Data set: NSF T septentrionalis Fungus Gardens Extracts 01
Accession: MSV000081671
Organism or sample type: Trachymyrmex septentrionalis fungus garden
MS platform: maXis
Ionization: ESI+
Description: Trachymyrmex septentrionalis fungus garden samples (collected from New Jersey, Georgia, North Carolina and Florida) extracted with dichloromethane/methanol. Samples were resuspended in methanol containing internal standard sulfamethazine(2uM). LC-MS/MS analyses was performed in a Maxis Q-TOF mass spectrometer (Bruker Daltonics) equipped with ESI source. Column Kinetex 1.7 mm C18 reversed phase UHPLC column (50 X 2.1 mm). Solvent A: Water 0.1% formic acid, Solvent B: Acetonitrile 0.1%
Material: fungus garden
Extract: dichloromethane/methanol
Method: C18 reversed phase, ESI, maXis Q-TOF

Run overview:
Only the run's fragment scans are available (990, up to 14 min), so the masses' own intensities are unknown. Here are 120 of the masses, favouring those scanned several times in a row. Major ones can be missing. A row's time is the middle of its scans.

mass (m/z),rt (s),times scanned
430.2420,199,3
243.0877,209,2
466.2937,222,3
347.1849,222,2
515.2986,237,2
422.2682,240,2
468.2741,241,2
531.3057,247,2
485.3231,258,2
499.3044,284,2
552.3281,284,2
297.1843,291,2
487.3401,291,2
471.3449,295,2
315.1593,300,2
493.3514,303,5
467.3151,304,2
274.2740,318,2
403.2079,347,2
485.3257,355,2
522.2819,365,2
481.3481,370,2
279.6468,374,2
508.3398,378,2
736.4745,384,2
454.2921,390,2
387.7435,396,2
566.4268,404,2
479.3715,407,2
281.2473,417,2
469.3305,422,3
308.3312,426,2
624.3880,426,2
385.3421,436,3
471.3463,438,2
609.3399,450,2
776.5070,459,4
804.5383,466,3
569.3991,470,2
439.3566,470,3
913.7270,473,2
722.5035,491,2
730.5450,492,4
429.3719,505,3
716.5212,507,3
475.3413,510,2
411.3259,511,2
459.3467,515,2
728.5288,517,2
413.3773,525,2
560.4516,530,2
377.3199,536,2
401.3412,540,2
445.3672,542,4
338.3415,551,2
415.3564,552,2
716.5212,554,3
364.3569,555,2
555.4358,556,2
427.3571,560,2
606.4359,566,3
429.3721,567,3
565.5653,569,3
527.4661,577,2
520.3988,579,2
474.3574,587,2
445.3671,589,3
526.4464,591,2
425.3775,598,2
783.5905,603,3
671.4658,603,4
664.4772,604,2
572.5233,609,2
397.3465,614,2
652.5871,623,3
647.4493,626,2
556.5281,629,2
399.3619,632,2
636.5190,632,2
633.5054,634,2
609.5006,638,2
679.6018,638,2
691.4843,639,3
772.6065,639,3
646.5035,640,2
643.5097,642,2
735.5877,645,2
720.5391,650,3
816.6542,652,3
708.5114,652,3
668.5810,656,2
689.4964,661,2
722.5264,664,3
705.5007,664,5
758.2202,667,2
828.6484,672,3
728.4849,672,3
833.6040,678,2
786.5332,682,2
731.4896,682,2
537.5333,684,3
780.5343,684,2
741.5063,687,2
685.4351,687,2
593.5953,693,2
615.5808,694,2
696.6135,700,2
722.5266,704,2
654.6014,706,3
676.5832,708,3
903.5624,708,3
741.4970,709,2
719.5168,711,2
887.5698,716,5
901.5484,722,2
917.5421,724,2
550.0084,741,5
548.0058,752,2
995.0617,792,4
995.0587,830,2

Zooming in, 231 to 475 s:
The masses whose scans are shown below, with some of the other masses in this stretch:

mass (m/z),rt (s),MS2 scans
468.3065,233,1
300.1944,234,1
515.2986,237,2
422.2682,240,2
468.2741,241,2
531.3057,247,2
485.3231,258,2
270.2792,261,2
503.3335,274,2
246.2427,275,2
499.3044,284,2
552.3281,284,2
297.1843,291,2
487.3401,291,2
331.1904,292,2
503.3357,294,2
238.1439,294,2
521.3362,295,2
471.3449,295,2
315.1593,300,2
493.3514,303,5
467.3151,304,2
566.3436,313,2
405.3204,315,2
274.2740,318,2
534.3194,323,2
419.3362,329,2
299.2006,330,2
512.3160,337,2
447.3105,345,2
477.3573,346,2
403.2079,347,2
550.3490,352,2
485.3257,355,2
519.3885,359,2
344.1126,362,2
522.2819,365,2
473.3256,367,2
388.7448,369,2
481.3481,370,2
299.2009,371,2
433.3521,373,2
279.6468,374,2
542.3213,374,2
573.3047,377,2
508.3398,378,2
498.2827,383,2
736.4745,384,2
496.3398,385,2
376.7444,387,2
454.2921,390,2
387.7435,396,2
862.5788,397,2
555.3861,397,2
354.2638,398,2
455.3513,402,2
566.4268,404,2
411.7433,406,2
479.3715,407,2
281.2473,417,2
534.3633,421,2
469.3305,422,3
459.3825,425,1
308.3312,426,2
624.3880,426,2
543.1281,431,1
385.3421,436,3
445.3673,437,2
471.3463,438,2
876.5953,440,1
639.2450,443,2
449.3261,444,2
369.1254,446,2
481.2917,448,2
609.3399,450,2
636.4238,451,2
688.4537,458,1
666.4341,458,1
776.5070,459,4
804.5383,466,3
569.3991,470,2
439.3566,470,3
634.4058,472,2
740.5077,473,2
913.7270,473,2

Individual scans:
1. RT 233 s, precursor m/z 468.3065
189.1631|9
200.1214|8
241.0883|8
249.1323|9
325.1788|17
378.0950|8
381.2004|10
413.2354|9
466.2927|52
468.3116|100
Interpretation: Tentative formulas, best first: C24H42N3O6+ 0.15.

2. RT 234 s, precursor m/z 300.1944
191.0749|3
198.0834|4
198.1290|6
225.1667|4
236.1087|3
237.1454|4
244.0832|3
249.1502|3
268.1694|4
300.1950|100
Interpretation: Mass differences fit CH4O to 268.1694.

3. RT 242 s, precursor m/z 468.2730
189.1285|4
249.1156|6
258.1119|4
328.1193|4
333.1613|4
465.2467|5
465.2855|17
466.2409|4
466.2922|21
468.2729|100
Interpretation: No confident match or formula.

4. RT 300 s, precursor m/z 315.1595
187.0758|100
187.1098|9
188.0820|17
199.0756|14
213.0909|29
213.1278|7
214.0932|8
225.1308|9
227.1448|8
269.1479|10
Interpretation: Likely formula C19H22O4 ([M+H]+, ion C19H23O4+). A better scan would help confirm this.
Peaks: m/z 213.1278 C15H17O+; m/z 213.0909 C14H13O2+; m/z 199.0756 C13H11O2+; m/z 187.0758 C12H11O2+

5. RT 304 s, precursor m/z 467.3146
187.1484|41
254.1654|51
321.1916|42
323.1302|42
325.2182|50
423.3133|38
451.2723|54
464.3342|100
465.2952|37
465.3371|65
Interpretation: Best ion formula, uncertain: C30H43O4+. Some main peaks are unassigned, so the spectrum may be mixed.

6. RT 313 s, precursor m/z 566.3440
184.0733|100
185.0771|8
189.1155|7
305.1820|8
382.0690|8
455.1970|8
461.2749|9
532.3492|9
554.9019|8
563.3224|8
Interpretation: Best ion formula, uncertain: C27H53NO9P+. A better scan would help confirm this.
Peaks: m/z 184.0733 C5H15NO4P+

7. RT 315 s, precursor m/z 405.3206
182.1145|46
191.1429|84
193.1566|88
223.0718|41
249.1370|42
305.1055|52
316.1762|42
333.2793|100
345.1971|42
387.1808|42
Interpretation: Best ion formula, uncertain: C22H45O6+. Some main peaks are unassigned, so the spectrum may be mixed.

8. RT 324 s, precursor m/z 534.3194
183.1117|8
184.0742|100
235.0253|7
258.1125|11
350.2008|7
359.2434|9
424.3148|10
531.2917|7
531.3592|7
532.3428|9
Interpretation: Best ion formula, uncertain: C26H49NO8P+.

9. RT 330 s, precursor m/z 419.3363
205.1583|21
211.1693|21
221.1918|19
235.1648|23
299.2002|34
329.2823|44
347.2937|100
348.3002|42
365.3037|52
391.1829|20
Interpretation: Best ion formula, uncertain: C23H47O6+.

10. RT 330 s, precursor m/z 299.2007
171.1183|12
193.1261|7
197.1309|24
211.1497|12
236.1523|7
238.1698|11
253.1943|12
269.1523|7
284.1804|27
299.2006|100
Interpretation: Composition C20H27O2+; not identified further. A better scan would help confirm this.

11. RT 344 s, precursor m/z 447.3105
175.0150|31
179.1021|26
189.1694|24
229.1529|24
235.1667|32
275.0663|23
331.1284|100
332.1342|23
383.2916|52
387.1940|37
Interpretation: Best ion formula, uncertain: C27H43O5+. A better scan would help confirm this. Some main peaks are unassigned, so the spectrum may be mixed.

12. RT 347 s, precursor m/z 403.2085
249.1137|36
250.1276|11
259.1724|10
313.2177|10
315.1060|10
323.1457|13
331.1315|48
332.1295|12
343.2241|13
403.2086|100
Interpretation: Best ion formula, uncertain: C21H32NaO6+. A better scan would help confirm this.

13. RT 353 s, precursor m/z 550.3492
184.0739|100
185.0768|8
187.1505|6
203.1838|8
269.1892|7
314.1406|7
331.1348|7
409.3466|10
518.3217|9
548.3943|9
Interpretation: Likely formula C27H52NO8P ([M+H]+, ion C27H53NO8P+).
Peaks: m/z 518.3217 C26H49NO7P+; m/z 269.1892 C19H25O+; m/z 184.0739 C5H15NO4P+

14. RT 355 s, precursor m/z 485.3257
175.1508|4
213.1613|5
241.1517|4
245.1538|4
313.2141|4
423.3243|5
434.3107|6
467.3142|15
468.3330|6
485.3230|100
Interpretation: Composition C30H45O5+; not identified further.

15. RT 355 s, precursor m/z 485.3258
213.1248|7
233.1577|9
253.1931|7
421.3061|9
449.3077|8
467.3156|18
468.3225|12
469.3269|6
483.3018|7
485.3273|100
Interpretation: Composition C30H45O5+; not identified further.

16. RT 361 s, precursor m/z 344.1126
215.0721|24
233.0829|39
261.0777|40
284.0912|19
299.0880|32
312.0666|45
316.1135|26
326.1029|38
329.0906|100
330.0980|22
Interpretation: Likely Usenamine A, CC(=O)c1c(O)c(C)c(O)c2c1OC1=CC(=O)C(=C(C)N)C(=O)C12C or a close isomer (C18H17NO6, [M+H]+). Class: Benzene and substituted derivatives.
Structure candidates for C18H17NO6 [M+H]+, most likely first: 46% Usenamine A, CC(=O)c1c(O)c(C)c(O)c2c1OC1=CC(=O)C(=C(C)N)C(=O)C12C; 54% not listed
Peaks: m/z 330.0980 C17H16NO6+; m/z 329.0906 C17H15NO6+•; m/z 326.1029 C18H16NO5+; m/z 284.0912 C16H14NO4+; m/z 261.0777 C17H11NO2+•; m/z 233.0829 C16H11NO+•; m/z 215.0721 C16H9N+•

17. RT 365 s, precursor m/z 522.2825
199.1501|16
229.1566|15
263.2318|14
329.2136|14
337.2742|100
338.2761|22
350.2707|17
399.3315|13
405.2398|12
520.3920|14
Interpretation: Best ion formula, uncertain: C24H45NO9P+. A better scan would help confirm this.

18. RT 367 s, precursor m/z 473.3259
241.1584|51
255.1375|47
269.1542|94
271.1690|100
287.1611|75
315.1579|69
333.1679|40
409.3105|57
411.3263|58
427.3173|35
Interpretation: Composition C29H45O5+; not identified further.
Peaks: m/z 411.3263 C28H43O2+; m/z 409.3105 C28H41O2+; m/z 333.1679 C19H25O5+; m/z 315.1579 C19H23O4+; m/z 271.1690 C18H23O2+; m/z 269.1542 C18H21O2+; m/z 255.1375 C17H19O2+; m/z 241.1584 C17H21O+

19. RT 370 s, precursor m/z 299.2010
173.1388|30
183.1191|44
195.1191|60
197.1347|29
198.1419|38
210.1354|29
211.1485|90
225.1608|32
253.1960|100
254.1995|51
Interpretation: Best ion formula, uncertain: C20H27O2+. Some main peaks are unassigned, so the spectrum may be mixed.

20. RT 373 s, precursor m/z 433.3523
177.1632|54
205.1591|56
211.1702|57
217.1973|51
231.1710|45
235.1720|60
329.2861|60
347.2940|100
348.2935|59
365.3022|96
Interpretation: Best ion formula, uncertain: C24H49O6+. Some main peaks are unassigned, so the spectrum may be mixed.

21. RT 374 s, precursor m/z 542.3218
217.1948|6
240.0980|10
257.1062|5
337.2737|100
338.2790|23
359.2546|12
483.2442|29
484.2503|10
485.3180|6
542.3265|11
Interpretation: Likely formula C26H50NO7P ([M+Na]+, ion C26H50NNaO7P+).
Peaks: m/z 542.3265 C26H50NNaO7P+ precursor; m/z 359.2546 C21H36NaO3+; m/z 337.2737 C21H37O3+; m/z 217.1948 C16H25+

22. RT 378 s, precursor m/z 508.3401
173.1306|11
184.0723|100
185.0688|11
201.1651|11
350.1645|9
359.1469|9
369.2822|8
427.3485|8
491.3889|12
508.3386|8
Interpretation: Best ion formula, uncertain: C25H51NO7P+.
Peaks: m/z 508.3386 C25H51NO7P+ precursor; m/z 185.0688 C8H11NO4+•; m/z 184.0723 C5H15NO4P+

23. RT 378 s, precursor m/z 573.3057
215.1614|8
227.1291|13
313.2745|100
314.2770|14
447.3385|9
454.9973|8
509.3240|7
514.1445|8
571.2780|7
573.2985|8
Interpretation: A weak lead: LPI 16:0, C25H49O12P, [M+H]+. A better scan would help confirm this.
Peaks: m/z 573.2985 C25H50O12P+ precursor; m/z 313.2745 C19H37O3+

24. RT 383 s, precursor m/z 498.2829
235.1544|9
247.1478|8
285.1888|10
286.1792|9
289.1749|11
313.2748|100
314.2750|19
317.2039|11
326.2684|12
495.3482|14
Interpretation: Likely the lipid LPS 16:0 (C22H44NO9P, [M+H]+).
Peaks: m/z 326.2684 C19H36NO3+; m/z 313.2748 C19H37O3+; m/z 247.1478 C19H19+; m/z 235.1544 C11H23O5+

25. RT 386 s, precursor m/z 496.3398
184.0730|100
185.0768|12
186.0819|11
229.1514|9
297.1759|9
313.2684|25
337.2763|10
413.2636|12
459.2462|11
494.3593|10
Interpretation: Composition C24H51NO7P+; not identified further.
Peaks: m/z 184.0730 C5H15NO4P+

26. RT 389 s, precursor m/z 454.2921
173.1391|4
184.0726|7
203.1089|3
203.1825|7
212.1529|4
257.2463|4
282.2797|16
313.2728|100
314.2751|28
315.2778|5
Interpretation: Composition C21H45NO7P+; not identified further.
Peaks: m/z 313.2728 C19H37O3+; m/z 282.2797 C18H36NO+; m/z 257.2463 C16H33O2+; m/z 184.0726 C5H15NO4P+

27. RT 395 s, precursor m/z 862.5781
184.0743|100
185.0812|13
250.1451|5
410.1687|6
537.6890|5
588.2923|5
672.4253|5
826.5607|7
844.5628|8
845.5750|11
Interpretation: Best ion formula, uncertain: C45H85NO12P+.

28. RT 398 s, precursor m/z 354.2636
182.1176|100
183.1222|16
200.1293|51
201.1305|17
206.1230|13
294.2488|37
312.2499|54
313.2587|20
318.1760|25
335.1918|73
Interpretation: Composition C20H36NO4+; not identified further. Some main peaks are unassigned, so the spectrum may be mixed.

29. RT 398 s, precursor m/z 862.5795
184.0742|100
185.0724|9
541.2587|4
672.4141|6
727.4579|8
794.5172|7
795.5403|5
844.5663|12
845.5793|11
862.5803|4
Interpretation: Likely formula C45H84NO12P ([M+H]+, ion C45H85NO12P+).

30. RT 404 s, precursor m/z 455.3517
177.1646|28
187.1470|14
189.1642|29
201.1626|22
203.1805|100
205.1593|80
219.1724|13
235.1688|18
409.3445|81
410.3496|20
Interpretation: Composition C30H47O3+; not identified further. A better scan would help confirm this.
Structure candidates for C30H48O4 [M+H-H2O]+, most likely first: 15% Hederagenin, CC1(C)CCC2(C(=O)O)CCC3(C)C(=CCC4C5(C)CCC(O)C(C)(CO)C5CCC43C)C2C1; 6% Echinocystic acid, CC1(C)CCC2(C(=O)O)C(O)CC3(C)C(=CCC4C5(C)CCC(O)C(C)(C)C5CCC43C)C2C1; 3% Corosolic acid, CC1CCC2(C(=O)O)CCC3(C)C(=CCC4C5(C)CC(O)C(O)C(C)(C)C5CCC43C)C2C1C; 76% not listed
Peaks: m/z 409.3445 C29H45O+; m/z 235.1688 C15H23O2+; m/z 205.1593 C14H21O+; m/z 189.1642 C14H21+; m/z 187.1470 C14H19+; m/z 177.1646 C13H21+

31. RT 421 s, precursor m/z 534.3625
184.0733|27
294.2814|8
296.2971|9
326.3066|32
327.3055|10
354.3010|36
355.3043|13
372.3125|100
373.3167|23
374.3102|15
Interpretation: Best ion formula, uncertain: C27H52NO9+.

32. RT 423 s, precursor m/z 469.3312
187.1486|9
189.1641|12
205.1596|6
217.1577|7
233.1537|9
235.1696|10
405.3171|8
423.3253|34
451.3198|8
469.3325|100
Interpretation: Composition C30H45O4+; not identified further.
Structure candidates for C30H46O5 [M+H-H2O]+, most likely first: 6% Quillaic acid, CC1(C)CCC2(C(=O)O)C(O)CC3(C)C(=CCC4C5(C)CCC(O)C(C)(C=O)C5CCC43C)C2C1; 5% 21-Hydroxygypsogenin, CC1(C)CC2C3=CCC4C5(C)CCC(O)C(C)(C=O)C5CCC4(C)C3(C)CCC2(C(=O)O)CC1O; 3% C=C(C)C1CCC2(C(=O)O)CC(O)C3(C)C(CC(O)C4C5(C)CCC(=O)C(C)(C)C5CCC43C)C12; 86% not listed
Peaks: m/z 451.3198 C30H43O3+; m/z 423.3253 C29H43O2+; m/z 235.1696 C15H23O2+; m/z 233.1537 C15H21O2+; m/z 217.1577 C15H21O+; m/z 189.1641 C14H21+; m/z 187.1486 C14H19+

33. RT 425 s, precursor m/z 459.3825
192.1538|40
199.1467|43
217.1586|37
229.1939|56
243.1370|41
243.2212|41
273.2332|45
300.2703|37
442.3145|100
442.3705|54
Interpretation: Best ion formula, uncertain: C30H51O3+. Some main peaks are unassigned, so the spectrum may be mixed.

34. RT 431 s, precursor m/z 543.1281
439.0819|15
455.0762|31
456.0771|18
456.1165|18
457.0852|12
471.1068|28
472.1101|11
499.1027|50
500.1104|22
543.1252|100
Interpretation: Composition C30H23O10+; not identified further.
Structure candidates for C30H22O10 [M+H]+, most likely first: 13% COc1c(O)c2c(=O)cc(OC)c3c4c(OC)cc(=O)c5c6c(c7c(c(c1C(C(C)=O)C7C(C)=O)c23)c54)OCO6; 87% not listed
Peaks: m/z 543.1252 C30H23O10+ precursor; m/z 500.1104 C28H20O9+•; m/z 499.1027 C28H19O9+; m/z 471.1068 C27H19O8+; m/z 455.0762 C26H15O8+; m/z 439.0819 C26H15O7+

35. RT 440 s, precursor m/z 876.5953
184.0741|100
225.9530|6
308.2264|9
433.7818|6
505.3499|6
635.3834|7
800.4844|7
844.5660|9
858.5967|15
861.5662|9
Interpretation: Best ion formula, uncertain: C46H87NO12P+.
Peaks: m/z 844.5660 C45H83NO11P+; m/z 505.3499 C30H49O6+; m/z 184.0741 C5H15NO4P+

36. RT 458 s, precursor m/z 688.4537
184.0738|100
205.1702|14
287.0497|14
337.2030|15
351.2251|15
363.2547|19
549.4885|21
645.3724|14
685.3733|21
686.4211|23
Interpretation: Likely the lipid PS 30:1 (C36H68NO10P, [M+H-H2O]+).

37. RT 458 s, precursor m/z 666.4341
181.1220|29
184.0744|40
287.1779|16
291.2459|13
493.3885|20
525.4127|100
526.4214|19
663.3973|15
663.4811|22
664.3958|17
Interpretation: Best ion formula, uncertain: C33H65NO10P+.
Peaks: m/z 526.4214 C27H61NO6P+; m/z 525.4127 C31H57O6+; m/z 493.3885 C30H53O5+; m/z 181.1220 C11H17O2+

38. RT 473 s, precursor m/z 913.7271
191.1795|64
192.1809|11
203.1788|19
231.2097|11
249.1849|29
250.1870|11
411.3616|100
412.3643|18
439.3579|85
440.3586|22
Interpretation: Composition C60H97O6+; not identified further.
Peaks: m/z 439.3579 C30H47O2+; m/z 411.3616 C29H47O+; m/z 249.1849 C16H25O2+; m/z 231.2097 C17H27+; m/z 203.1788 C15H23+; m/z 191.1795 C14H23+

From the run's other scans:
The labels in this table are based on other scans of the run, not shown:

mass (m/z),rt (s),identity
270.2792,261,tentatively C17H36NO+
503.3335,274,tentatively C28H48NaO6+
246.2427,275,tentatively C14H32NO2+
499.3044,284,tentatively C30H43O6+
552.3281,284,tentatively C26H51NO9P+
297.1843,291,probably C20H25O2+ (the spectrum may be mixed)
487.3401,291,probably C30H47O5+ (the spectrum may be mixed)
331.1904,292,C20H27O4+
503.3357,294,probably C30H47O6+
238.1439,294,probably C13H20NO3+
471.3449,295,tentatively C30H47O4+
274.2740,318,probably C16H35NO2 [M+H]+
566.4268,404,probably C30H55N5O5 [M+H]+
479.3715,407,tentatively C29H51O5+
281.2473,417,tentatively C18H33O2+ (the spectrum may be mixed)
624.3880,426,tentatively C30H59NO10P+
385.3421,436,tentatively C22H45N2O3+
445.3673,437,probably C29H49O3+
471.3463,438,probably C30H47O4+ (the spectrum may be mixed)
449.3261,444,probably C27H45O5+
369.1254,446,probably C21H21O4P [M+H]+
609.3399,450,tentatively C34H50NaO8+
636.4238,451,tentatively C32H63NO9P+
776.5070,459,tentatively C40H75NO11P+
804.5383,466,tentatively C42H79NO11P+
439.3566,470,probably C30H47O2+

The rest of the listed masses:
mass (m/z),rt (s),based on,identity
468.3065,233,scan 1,unknown
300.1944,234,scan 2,unknown
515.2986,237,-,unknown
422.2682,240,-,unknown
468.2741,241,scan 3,unknown
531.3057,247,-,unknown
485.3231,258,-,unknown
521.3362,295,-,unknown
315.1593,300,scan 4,probably C19H22O4 [M+H]+
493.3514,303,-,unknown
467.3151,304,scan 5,tentatively C30H43O4+ (the spectrum may be mixed)
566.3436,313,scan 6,tentatively C27H53NO9P+
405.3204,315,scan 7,tentatively C22H45O6+ (the spectrum may be mixed)
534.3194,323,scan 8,tentatively C26H49NO8P+
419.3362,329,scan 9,tentatively C23H47O6+
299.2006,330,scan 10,probably C20H27O2+
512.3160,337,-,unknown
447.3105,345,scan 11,tentatively C27H43O5+ (the spectrum may be mixed)
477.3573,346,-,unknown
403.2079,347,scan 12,tentatively C21H32NaO6+
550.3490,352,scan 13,probably C27H52NO8P [M+H]+
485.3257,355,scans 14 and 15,probably C30H45O5+
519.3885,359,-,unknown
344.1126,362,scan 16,"likely Usenamine A or an isomer, C18H17NO6 [M+H]+"
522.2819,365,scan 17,tentatively C24H45NO9P+
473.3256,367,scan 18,C29H45O5+
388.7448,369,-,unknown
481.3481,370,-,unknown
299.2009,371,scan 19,tentatively C20H27O2+ (the spectrum may be mixed)
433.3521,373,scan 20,tentatively C24H49O6+ (the spectrum may be mixed)
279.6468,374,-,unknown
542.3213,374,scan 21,probably C26H50NO7P [M+Na]+
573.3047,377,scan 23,"tentatively LPI 16:0, C25H49O12P [M+H]+"
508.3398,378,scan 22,tentatively C25H51NO7P+
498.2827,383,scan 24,"likely LPS 16:0, C22H44NO9P [M+H]+"
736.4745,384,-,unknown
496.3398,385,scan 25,C24H51NO7P+
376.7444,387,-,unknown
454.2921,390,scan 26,C21H45NO7P+
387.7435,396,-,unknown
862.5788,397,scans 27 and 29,probably C45H84NO12P [M+H]+
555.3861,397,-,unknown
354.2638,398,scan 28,probably C20H36NO4+ (the spectrum may be mixed)
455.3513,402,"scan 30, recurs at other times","probably C30H47O3+ (perhaps background, or a peak's tail)"
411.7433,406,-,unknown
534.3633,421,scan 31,tentatively C27H52NO9+
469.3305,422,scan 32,C30H45O4+
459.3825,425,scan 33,tentatively C30H51O3+ (the spectrum may be mixed)
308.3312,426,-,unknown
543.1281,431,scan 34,C30H23O10+
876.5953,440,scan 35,tentatively C46H87NO12P+
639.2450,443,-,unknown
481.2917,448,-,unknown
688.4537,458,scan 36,"likely PS 30:1, C36H68NO10P [M+H-H2O]+"
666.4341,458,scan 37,tentatively C33H65NO10P+
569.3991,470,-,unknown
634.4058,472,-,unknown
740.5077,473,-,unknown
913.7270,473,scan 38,C60H97O6+